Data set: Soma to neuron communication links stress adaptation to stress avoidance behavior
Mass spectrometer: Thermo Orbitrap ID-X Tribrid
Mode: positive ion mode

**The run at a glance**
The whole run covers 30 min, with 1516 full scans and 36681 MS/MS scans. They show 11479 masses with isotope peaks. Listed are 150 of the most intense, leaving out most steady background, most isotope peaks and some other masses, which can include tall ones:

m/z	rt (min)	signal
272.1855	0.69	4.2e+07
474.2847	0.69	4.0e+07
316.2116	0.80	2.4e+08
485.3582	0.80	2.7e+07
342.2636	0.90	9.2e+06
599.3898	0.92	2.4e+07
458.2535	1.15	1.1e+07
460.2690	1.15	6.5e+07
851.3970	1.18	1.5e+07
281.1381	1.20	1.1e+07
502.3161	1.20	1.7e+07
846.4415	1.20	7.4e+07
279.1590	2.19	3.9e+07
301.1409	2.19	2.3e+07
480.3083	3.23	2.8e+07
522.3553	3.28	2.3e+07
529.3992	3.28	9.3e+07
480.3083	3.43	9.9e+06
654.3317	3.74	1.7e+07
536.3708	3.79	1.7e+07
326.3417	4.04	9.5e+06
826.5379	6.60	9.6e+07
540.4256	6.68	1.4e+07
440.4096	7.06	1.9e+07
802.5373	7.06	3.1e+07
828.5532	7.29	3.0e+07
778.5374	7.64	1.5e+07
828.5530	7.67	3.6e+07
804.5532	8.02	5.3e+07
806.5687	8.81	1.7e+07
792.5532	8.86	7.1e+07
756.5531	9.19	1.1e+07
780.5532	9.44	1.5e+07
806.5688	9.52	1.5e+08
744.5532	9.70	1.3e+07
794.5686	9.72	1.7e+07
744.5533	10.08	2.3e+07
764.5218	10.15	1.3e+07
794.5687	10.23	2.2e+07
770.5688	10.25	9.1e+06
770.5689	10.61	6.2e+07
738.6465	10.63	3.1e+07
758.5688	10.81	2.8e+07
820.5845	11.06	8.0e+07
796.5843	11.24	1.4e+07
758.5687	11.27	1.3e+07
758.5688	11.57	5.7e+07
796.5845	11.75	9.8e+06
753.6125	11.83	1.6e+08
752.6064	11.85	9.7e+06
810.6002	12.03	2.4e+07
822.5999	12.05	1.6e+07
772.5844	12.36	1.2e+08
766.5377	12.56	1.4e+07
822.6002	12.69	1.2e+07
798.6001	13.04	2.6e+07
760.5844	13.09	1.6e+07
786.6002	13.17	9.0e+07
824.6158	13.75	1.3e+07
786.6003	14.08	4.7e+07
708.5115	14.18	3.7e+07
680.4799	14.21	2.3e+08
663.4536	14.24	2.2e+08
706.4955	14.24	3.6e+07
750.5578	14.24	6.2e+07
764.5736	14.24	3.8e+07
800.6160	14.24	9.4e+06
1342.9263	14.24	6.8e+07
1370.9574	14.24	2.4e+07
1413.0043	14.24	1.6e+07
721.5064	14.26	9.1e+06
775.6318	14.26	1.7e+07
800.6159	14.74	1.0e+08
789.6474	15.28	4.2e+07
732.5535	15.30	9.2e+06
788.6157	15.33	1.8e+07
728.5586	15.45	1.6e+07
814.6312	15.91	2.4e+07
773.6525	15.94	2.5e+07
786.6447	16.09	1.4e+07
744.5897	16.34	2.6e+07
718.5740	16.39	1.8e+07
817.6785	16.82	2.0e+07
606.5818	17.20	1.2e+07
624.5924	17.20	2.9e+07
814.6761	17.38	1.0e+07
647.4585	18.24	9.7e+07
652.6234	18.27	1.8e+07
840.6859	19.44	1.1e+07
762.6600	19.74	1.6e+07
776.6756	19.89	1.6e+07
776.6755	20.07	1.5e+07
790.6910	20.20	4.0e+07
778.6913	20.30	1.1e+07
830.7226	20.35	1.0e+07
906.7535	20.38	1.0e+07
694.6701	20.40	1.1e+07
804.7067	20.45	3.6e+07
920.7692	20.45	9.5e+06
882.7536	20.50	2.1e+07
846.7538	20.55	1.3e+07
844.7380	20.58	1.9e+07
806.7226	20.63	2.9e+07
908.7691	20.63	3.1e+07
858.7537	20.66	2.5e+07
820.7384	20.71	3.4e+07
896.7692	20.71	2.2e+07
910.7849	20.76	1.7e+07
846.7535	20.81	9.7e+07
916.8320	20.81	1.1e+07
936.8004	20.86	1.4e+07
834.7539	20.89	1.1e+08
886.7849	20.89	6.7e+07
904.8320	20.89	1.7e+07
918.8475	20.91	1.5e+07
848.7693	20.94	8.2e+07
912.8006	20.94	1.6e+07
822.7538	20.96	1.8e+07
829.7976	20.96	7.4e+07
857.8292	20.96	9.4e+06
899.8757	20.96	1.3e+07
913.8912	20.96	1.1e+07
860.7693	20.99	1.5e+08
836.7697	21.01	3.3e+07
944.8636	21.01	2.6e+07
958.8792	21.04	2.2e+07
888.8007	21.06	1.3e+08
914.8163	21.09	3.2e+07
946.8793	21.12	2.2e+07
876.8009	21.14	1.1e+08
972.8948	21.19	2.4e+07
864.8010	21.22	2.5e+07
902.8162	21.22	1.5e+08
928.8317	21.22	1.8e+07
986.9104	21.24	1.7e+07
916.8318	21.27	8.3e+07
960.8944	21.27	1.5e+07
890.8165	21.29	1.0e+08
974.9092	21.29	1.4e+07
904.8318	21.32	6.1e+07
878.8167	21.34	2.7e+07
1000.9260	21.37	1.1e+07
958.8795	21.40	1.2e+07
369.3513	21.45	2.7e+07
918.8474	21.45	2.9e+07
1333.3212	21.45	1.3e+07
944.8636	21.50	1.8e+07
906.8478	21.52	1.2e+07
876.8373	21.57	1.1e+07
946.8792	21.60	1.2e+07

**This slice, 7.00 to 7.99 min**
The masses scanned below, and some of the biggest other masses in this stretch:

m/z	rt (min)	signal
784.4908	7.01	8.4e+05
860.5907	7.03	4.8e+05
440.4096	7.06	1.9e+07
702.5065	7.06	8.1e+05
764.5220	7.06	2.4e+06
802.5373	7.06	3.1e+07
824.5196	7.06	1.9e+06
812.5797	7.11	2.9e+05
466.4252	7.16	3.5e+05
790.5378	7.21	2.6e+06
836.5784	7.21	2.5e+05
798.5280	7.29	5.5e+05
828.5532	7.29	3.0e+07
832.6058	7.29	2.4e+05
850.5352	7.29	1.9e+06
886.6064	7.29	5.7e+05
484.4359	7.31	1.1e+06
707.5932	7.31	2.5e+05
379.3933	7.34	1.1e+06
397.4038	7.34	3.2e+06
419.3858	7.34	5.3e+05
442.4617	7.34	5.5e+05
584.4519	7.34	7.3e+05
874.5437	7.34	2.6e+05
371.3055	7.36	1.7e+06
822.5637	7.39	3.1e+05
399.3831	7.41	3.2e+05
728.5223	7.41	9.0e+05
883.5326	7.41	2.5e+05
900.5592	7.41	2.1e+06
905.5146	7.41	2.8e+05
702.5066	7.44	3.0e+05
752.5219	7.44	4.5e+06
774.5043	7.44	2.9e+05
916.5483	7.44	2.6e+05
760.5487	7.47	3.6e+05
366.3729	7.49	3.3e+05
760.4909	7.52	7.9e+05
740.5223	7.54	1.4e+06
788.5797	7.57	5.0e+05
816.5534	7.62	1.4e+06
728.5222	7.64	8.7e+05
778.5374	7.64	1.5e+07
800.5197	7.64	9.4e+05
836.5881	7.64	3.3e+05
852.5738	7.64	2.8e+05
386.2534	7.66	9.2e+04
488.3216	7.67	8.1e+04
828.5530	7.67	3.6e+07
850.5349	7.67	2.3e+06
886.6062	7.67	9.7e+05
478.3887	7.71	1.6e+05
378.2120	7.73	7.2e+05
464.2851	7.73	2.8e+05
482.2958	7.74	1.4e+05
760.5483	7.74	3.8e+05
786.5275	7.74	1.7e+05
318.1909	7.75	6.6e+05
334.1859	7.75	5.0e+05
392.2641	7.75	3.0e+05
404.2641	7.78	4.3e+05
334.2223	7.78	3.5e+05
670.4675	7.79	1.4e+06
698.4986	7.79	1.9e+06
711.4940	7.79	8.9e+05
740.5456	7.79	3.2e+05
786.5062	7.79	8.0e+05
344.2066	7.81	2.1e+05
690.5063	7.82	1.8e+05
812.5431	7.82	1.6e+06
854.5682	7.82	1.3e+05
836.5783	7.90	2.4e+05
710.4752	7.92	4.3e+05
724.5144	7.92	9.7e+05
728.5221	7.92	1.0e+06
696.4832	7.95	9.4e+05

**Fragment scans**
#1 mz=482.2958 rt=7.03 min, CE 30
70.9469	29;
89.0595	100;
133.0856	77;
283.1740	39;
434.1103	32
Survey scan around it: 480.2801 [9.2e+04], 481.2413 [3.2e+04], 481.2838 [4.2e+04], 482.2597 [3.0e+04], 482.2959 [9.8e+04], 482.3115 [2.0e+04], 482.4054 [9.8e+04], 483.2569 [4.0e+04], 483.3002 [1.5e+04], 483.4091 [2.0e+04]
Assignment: The ion is C22H44NO10+. A better scan would help confirm this. The spectrum may be mixed.

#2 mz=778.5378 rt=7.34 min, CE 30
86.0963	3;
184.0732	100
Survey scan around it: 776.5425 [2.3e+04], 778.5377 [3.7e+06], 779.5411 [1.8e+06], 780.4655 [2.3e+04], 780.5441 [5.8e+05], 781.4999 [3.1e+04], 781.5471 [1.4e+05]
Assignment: C44H77NO8P+; most likely C44H76NO8P as [M+H]+. No structure assigned. Likely class: Glycerophospholipids.

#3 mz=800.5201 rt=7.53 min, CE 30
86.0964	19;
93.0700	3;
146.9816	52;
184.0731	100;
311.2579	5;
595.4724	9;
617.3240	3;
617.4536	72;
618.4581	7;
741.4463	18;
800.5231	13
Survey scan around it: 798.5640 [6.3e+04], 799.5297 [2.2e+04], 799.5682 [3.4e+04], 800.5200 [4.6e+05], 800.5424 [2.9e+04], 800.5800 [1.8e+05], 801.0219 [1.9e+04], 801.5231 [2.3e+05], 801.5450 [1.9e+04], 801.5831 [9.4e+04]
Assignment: Appears at about the same time as scan 2, and together they fit one molecule, C44H76NO8P, as [M+H]+ there and [M+Na]+ here. That would make the ion C44H76NNaO8P+.

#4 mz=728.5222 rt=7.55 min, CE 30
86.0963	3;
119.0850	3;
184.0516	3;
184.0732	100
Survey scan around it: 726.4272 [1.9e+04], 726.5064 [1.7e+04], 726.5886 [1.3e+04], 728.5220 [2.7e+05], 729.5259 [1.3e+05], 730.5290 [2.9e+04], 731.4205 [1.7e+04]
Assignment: Level 3: PC 32:3 | C40H74NO8P | [M+H]+.

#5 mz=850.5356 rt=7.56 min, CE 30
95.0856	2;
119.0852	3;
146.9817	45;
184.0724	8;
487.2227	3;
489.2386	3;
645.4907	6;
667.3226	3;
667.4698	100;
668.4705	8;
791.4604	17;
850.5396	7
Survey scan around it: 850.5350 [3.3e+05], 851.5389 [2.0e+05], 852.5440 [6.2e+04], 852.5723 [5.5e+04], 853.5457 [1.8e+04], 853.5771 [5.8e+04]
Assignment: Peaks explained: 791.4604 C45H69NaO8P+, 146.9817 C2H5NaO4P+. C48H78NNaO8P+; most likely C48H78NO8P as [M+Na]+. No structure assigned. Likely class: Glycerophospholipids.

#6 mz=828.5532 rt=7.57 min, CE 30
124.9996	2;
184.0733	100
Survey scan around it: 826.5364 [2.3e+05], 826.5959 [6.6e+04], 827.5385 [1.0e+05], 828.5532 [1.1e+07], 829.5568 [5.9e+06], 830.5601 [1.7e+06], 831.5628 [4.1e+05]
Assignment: Comes out with scan 5, and the two masses fit one molecule, C48H78NO8P, as [M+Na]+ there and [M+H]+ here. So this ion is probably C48H79NO8P+.

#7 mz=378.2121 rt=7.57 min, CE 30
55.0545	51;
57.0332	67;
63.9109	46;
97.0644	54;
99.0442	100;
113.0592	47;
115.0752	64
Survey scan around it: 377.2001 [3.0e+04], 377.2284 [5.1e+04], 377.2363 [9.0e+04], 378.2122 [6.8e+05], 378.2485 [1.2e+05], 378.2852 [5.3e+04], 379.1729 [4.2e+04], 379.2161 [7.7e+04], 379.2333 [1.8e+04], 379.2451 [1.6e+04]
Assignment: Assigned product ions: 115.0752 C6H11O2+, 113.0592 C6H9O2+, 99.0442 C5H7O2+, 97.0644 C6H9O+, 57.0332 C3H5O+, 55.0545 C4H7+. The ion is C17H32NO8+.

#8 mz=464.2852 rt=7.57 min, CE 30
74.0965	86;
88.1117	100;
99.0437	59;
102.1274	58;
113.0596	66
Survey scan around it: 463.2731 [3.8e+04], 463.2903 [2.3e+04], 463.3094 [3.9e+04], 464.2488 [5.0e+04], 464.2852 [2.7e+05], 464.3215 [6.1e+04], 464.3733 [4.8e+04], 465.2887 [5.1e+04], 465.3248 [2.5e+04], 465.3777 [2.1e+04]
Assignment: Best ion formula, uncertain: C22H42NO9+. This ion alone may not settle the call.

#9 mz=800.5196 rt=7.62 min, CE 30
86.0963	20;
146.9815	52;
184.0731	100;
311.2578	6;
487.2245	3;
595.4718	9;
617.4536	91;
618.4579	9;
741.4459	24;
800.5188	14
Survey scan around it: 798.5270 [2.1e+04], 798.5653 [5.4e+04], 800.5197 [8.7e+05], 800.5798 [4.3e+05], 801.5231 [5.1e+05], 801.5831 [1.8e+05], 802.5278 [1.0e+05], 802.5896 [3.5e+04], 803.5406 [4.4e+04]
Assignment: This mass peaks at the same time as that of scan 2, and the two masses fit one molecule, C44H76NO8P, as [M+H]+ there and [M+Na]+ here. So this ion is probably C44H76NNaO8P+.

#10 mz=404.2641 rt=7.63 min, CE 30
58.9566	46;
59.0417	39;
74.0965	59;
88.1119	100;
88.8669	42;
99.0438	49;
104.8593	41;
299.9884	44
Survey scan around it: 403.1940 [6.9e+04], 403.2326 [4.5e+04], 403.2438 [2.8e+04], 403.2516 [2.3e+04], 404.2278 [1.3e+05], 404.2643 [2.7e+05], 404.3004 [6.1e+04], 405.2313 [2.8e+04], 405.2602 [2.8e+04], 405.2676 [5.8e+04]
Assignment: Best ion formula, uncertain: C20H38NO7+. A better scan would help confirm this. Some main peaks are unassigned, so the spectrum may be mixed.

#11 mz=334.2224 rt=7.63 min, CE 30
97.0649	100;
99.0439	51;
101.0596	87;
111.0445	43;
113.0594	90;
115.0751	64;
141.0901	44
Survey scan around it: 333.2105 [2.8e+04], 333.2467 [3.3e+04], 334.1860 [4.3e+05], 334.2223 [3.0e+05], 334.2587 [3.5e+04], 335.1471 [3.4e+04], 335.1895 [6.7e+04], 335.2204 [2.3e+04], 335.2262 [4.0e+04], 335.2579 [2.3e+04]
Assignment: Peaks explained: 141.0901 C8H13O2+, 115.0751 C6H11O2+, 113.0594 C6H9O2+, 101.0596 C5H9O2+, 99.0439 C5H7O2+, 97.0649 C6H9O+. Best ion formula, uncertain: C16H32NO6+. The spectrum may be mixed.

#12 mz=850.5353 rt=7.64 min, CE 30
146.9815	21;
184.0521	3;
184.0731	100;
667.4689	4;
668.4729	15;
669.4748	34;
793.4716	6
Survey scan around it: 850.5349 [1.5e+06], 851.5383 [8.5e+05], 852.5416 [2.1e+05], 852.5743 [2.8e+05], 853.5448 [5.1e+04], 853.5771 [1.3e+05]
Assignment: The ion is C48H78NNaO8P+. This ion alone may not settle the call.

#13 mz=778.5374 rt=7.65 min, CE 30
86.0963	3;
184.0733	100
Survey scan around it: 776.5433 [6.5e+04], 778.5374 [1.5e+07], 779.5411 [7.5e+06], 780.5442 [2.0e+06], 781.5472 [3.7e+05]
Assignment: C44H77NO8P+; most likely C44H76NO8P as [M+H]+. No structure assigned. Likely class: Glycerophospholipids.

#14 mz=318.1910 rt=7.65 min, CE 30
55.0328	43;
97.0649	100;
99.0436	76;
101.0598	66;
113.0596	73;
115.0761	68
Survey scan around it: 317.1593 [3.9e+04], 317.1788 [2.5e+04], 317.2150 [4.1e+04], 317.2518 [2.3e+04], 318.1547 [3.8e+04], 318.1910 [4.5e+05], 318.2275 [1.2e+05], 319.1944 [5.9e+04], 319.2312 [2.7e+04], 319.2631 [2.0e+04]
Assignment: Assigned ions: 99.0436 C5H7O2+, 97.0649 C6H9O+. C15H28NO6+; most likely C15H24O6 as [M+NH4]+. No structure assigned.

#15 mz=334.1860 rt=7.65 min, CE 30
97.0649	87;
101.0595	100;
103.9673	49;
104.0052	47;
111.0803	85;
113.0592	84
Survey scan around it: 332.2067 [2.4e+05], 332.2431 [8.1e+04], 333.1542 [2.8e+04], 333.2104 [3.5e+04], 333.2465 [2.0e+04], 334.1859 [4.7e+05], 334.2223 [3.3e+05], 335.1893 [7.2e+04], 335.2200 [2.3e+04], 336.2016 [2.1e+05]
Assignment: Best ion formula, uncertain: C15H28NO7+. A better scan would help confirm this.

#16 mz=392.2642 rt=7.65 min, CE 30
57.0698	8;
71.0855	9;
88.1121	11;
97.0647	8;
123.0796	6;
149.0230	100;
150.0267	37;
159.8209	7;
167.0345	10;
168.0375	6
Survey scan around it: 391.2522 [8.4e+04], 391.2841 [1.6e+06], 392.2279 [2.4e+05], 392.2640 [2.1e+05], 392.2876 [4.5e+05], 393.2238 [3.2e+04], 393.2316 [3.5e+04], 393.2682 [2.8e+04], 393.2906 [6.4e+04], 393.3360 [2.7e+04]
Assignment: Low-mass fragments fit 97.0647 C6H9O+, 88.1121 C5H14N+, 71.0855 C5H11+, 57.0698 C4H9+. The spectrum may be mixed.

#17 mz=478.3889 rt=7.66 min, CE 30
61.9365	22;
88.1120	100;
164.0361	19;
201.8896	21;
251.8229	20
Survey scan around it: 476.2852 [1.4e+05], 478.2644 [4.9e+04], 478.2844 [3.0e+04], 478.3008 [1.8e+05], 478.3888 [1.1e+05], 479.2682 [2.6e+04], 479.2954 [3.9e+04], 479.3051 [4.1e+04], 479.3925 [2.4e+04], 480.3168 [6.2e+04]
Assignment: Best ion formula, uncertain: C29H52NO4+. The spectrum may be mixed.

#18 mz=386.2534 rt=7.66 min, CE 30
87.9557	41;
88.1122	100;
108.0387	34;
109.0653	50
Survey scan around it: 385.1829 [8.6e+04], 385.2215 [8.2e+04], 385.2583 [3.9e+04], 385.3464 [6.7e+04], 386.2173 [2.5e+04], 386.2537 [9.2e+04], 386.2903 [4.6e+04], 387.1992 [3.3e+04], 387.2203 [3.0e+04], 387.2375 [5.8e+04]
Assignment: The ion is C20H36NO6+. A better scan would help confirm this.

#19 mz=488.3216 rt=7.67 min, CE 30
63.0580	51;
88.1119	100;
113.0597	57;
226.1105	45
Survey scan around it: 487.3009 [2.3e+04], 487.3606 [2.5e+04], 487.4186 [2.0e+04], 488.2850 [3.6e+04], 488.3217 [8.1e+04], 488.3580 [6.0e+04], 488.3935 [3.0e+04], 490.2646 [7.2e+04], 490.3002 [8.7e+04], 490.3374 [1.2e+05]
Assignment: Best ion formula, uncertain: C25H46NO8+. The spectrum may be mixed.

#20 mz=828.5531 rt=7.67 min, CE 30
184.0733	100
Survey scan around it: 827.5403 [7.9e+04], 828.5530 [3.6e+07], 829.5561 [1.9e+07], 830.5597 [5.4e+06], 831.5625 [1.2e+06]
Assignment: Comes out with scan 5, and the two masses fit one molecule, C48H78NO8P, as [M+Na]+ there and [M+H]+ here. The ion is then C48H79NO8P+.

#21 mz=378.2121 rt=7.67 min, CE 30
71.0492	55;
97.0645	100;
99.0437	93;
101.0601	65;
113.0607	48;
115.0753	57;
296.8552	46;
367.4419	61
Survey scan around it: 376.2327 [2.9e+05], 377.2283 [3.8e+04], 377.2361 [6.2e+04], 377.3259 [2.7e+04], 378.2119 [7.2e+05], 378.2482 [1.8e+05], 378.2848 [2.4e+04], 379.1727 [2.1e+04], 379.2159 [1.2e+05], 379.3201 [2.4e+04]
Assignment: Fragments: 115.0753 C6H11O2+, 101.0601 C5H9O2+, 99.0437 C5H7O2+, 97.0645 C6H9O+. Best ion formula, uncertain: C17H32NO8+.

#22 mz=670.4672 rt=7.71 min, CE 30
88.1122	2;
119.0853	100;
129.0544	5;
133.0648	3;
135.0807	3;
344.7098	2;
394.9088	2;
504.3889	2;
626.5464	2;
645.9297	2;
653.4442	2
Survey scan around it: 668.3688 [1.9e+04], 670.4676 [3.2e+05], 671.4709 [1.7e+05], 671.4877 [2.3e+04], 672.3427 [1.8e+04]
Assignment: Best ion formula, uncertain: C40H64NO7+.

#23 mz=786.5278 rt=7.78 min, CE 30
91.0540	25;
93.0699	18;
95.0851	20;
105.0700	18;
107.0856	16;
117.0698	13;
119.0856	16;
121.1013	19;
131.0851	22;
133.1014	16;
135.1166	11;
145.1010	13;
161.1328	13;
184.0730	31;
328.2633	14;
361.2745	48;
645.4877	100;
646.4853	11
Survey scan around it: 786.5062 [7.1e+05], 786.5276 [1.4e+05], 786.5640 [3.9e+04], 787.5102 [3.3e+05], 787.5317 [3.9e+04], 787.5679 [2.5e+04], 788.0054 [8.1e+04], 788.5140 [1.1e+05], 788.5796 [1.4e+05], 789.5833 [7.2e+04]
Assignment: Low-mass fragments fit 131.0851 C10H11+, 121.1013 C9H13+, 95.0851 C7H11+, 93.0699 C7H9+, 91.0540 C7H7+. The spectrum may be mixed.

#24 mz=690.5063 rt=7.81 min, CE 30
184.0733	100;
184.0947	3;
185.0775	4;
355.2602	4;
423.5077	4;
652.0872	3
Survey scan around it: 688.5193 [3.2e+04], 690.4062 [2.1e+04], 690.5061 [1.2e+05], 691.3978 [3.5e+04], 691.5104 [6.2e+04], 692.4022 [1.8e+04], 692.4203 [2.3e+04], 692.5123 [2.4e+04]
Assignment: Fragments: 355.2602 C17H40O5P+, 184.0733 C5H15NO4P+. [M+H]+ of PC 29:1, C37H72NO8P (rule-based lipid annotation). Only the total of carbons and double bonds is known.

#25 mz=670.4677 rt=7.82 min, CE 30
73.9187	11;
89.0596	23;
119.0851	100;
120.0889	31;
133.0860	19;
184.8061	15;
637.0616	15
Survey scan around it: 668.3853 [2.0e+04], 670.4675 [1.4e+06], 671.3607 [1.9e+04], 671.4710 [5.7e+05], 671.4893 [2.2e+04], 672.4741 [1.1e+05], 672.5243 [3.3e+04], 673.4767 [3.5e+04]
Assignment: Best ion formula, uncertain: C40H64NO7+. A better scan would help confirm this.

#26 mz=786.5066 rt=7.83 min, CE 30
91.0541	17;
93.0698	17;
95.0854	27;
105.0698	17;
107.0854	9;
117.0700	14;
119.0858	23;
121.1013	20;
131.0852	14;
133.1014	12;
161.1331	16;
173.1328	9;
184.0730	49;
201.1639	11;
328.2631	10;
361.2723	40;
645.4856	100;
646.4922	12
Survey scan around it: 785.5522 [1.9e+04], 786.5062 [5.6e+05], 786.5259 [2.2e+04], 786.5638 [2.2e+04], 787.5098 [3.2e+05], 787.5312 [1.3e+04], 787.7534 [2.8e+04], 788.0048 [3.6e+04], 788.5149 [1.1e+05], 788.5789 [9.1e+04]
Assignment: Fragments: 361.2723 C23H37O3+, 184.0730 C5H15NO4P+, 95.0854 C7H11+. The ion is C45H73NO8P+. Likely class: Glycerophospholipids.

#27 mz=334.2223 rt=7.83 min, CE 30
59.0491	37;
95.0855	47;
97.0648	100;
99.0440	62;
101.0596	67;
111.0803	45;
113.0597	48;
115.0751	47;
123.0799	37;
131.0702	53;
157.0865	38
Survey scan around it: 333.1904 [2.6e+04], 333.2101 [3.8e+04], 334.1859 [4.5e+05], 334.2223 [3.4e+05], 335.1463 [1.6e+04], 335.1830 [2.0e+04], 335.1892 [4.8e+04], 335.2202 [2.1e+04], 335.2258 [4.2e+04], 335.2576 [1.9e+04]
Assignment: C16H32NO6+; most likely C16H28O6 as [M+NH4]+. No structure assigned. The spectrum may be mixed.

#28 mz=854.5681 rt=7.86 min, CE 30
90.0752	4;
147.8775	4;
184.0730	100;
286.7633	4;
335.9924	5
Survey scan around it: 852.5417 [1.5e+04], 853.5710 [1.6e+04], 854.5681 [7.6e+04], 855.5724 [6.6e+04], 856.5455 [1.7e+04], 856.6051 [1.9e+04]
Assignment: Fragments are those of a phosphatidylcholine. Mass fits PC 42:10, C50H80NO8P, as [M+H]+. Only the total of carbons and double bonds is known.

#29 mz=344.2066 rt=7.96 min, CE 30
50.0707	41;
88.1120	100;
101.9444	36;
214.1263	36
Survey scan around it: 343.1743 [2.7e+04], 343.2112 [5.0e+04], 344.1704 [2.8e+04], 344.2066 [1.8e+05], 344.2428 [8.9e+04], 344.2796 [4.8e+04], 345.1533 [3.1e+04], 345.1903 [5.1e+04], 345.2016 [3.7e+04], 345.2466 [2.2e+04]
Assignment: Best ion formula, uncertain: C17H30NO6+. This ion alone may not settle the call. Some main peaks are unassigned, so the spectrum may be mixed. The spectrum may be mixed.

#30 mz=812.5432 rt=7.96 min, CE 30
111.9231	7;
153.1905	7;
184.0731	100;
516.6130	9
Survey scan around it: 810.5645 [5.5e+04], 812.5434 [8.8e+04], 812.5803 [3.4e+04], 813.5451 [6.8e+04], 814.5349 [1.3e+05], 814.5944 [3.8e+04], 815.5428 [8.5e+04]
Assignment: C44H79NO10P+; most likely C44H78NO10P as [M+H]+. No structure assigned. Likely class: Glycerophospholipids.

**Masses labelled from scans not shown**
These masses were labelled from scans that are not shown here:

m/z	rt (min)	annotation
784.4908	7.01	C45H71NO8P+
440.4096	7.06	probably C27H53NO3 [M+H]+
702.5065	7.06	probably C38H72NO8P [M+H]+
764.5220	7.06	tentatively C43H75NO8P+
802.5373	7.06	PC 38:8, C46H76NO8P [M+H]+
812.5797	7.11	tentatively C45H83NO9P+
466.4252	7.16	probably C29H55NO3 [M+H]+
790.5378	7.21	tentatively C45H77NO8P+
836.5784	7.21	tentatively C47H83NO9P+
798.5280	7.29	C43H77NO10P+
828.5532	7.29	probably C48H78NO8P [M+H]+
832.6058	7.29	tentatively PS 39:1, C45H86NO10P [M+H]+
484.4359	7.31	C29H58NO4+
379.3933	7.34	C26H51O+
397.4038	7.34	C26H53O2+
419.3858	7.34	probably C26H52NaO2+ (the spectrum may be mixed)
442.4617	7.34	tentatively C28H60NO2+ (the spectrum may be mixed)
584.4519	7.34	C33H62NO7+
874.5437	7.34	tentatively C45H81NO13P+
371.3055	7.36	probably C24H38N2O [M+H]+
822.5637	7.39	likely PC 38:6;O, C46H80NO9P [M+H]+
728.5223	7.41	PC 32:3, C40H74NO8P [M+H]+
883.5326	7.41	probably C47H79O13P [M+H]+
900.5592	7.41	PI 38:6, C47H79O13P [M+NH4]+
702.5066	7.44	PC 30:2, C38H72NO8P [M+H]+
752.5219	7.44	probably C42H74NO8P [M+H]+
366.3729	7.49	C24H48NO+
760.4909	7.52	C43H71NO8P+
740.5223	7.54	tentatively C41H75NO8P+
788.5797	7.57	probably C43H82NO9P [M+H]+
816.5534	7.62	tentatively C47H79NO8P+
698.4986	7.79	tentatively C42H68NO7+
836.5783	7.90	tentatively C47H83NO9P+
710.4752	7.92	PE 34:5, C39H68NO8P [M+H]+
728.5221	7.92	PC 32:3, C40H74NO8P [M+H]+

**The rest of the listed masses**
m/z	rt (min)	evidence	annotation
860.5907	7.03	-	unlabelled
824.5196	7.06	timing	probably [M+Na]+ of the molecule that gives 802.5373 (PC 38:8)
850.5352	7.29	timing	probably [M+Na]+ of the molecule that gives 828.5532 (C48H78NO8P)
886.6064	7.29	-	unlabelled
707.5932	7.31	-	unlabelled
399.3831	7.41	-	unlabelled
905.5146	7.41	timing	probably [M+Na]+ of the molecule that gives 900.5592 (PI 38:6)
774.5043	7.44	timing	probably [M+Na]+ of the molecule that gives 752.5219 (C42H74NO8P)
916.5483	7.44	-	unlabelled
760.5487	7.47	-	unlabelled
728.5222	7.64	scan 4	PC 32:3, C40H74NO8P [M+H]+
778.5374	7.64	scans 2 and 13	probably C44H76NO8P [M+H]+
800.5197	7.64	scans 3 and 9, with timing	probably [M+Na]+ of the molecule that gives 778.5374 (C44H76NO8P)
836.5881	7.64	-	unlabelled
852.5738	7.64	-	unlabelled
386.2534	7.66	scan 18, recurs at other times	probably C20H36NO6+ (perhaps background, or a peak's tail)
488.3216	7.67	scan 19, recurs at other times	tentatively C25H46NO8+ (the spectrum may be mixed) (perhaps background, or a peak's tail)
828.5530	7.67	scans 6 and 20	probably C48H78NO8P [M+H]+
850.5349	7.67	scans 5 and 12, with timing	probably [M+Na]+ of the molecule that gives 828.5530 (C48H78NO8P)
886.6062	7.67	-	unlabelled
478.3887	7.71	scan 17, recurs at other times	tentatively C29H52NO4+ (the spectrum may be mixed) (perhaps background, or a peak's tail)
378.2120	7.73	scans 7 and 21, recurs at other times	C17H32NO8+ (perhaps background, or a peak's tail)
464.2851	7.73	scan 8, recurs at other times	tentatively C22H42NO9+ (perhaps background, or a peak's tail)
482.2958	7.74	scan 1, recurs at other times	probably C22H44NO10+ (the spectrum may be mixed) (perhaps background, or a peak's tail)
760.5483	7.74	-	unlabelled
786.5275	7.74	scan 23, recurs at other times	unlabelled (perhaps background, or a peak's tail)
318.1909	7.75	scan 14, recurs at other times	probably C15H24O6 [M+NH4]+ (perhaps background, or a peak's tail)
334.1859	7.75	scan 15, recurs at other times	tentatively C15H28NO7+ (perhaps background, or a peak's tail)
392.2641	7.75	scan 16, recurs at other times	unlabelled (perhaps background, or a peak's tail)
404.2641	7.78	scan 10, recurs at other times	tentatively C20H38NO7+ (the spectrum may be mixed) (perhaps background, or a peak's tail)
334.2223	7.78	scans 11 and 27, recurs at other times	probably C16H28O6 [M+NH4]+ (the spectrum may be mixed) (perhaps background, or a peak's tail)
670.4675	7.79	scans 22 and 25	tentatively C40H64NO7+
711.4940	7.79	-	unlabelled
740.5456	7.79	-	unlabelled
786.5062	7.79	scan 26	C45H73NO8P+
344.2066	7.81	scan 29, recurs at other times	tentatively C17H30NO6+ (the spectrum may be mixed) (perhaps background, or a peak's tail)
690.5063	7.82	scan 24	PC 29:1, C37H72NO8P [M+H]+
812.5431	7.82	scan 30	probably C44H78NO10P [M+H]+
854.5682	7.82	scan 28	PC 42:10, C50H80NO8P [M+H]+
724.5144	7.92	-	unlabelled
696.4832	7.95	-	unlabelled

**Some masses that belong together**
- At 7.06 min, 2 masses probably come from one molecule, PC 38:8 (C46H76NO8P): 802.5373 [M+H]+ and 824.5196 [M+Na]+.
- At 7.29 min, 2 masses probably come from one molecule, C48H78NO8P: 828.5532 [M+H]+ and 850.5352 [M+Na]+.
- At 7.41 min, 2 masses probably come from one molecule, PI 38:6 (C47H79O13P): 900.5592 [M+NH4]+ and 905.5146 [M+Na]+.
- At 7.44 min, 2 masses probably come from one molecule, C42H74NO8P: 752.5219 [M+H]+ and 774.5043 [M+Na]+.
- At 7.64 min, 2 masses probably come from one molecule, C44H76NO8P: 778.5374 [M+H]+ and 800.5197 [M+Na]+.
- At 7.67 min, 2 masses probably come from one molecule, C48H78NO8P: 828.5530 [M+H]+ and 850.5349 [M+Na]+.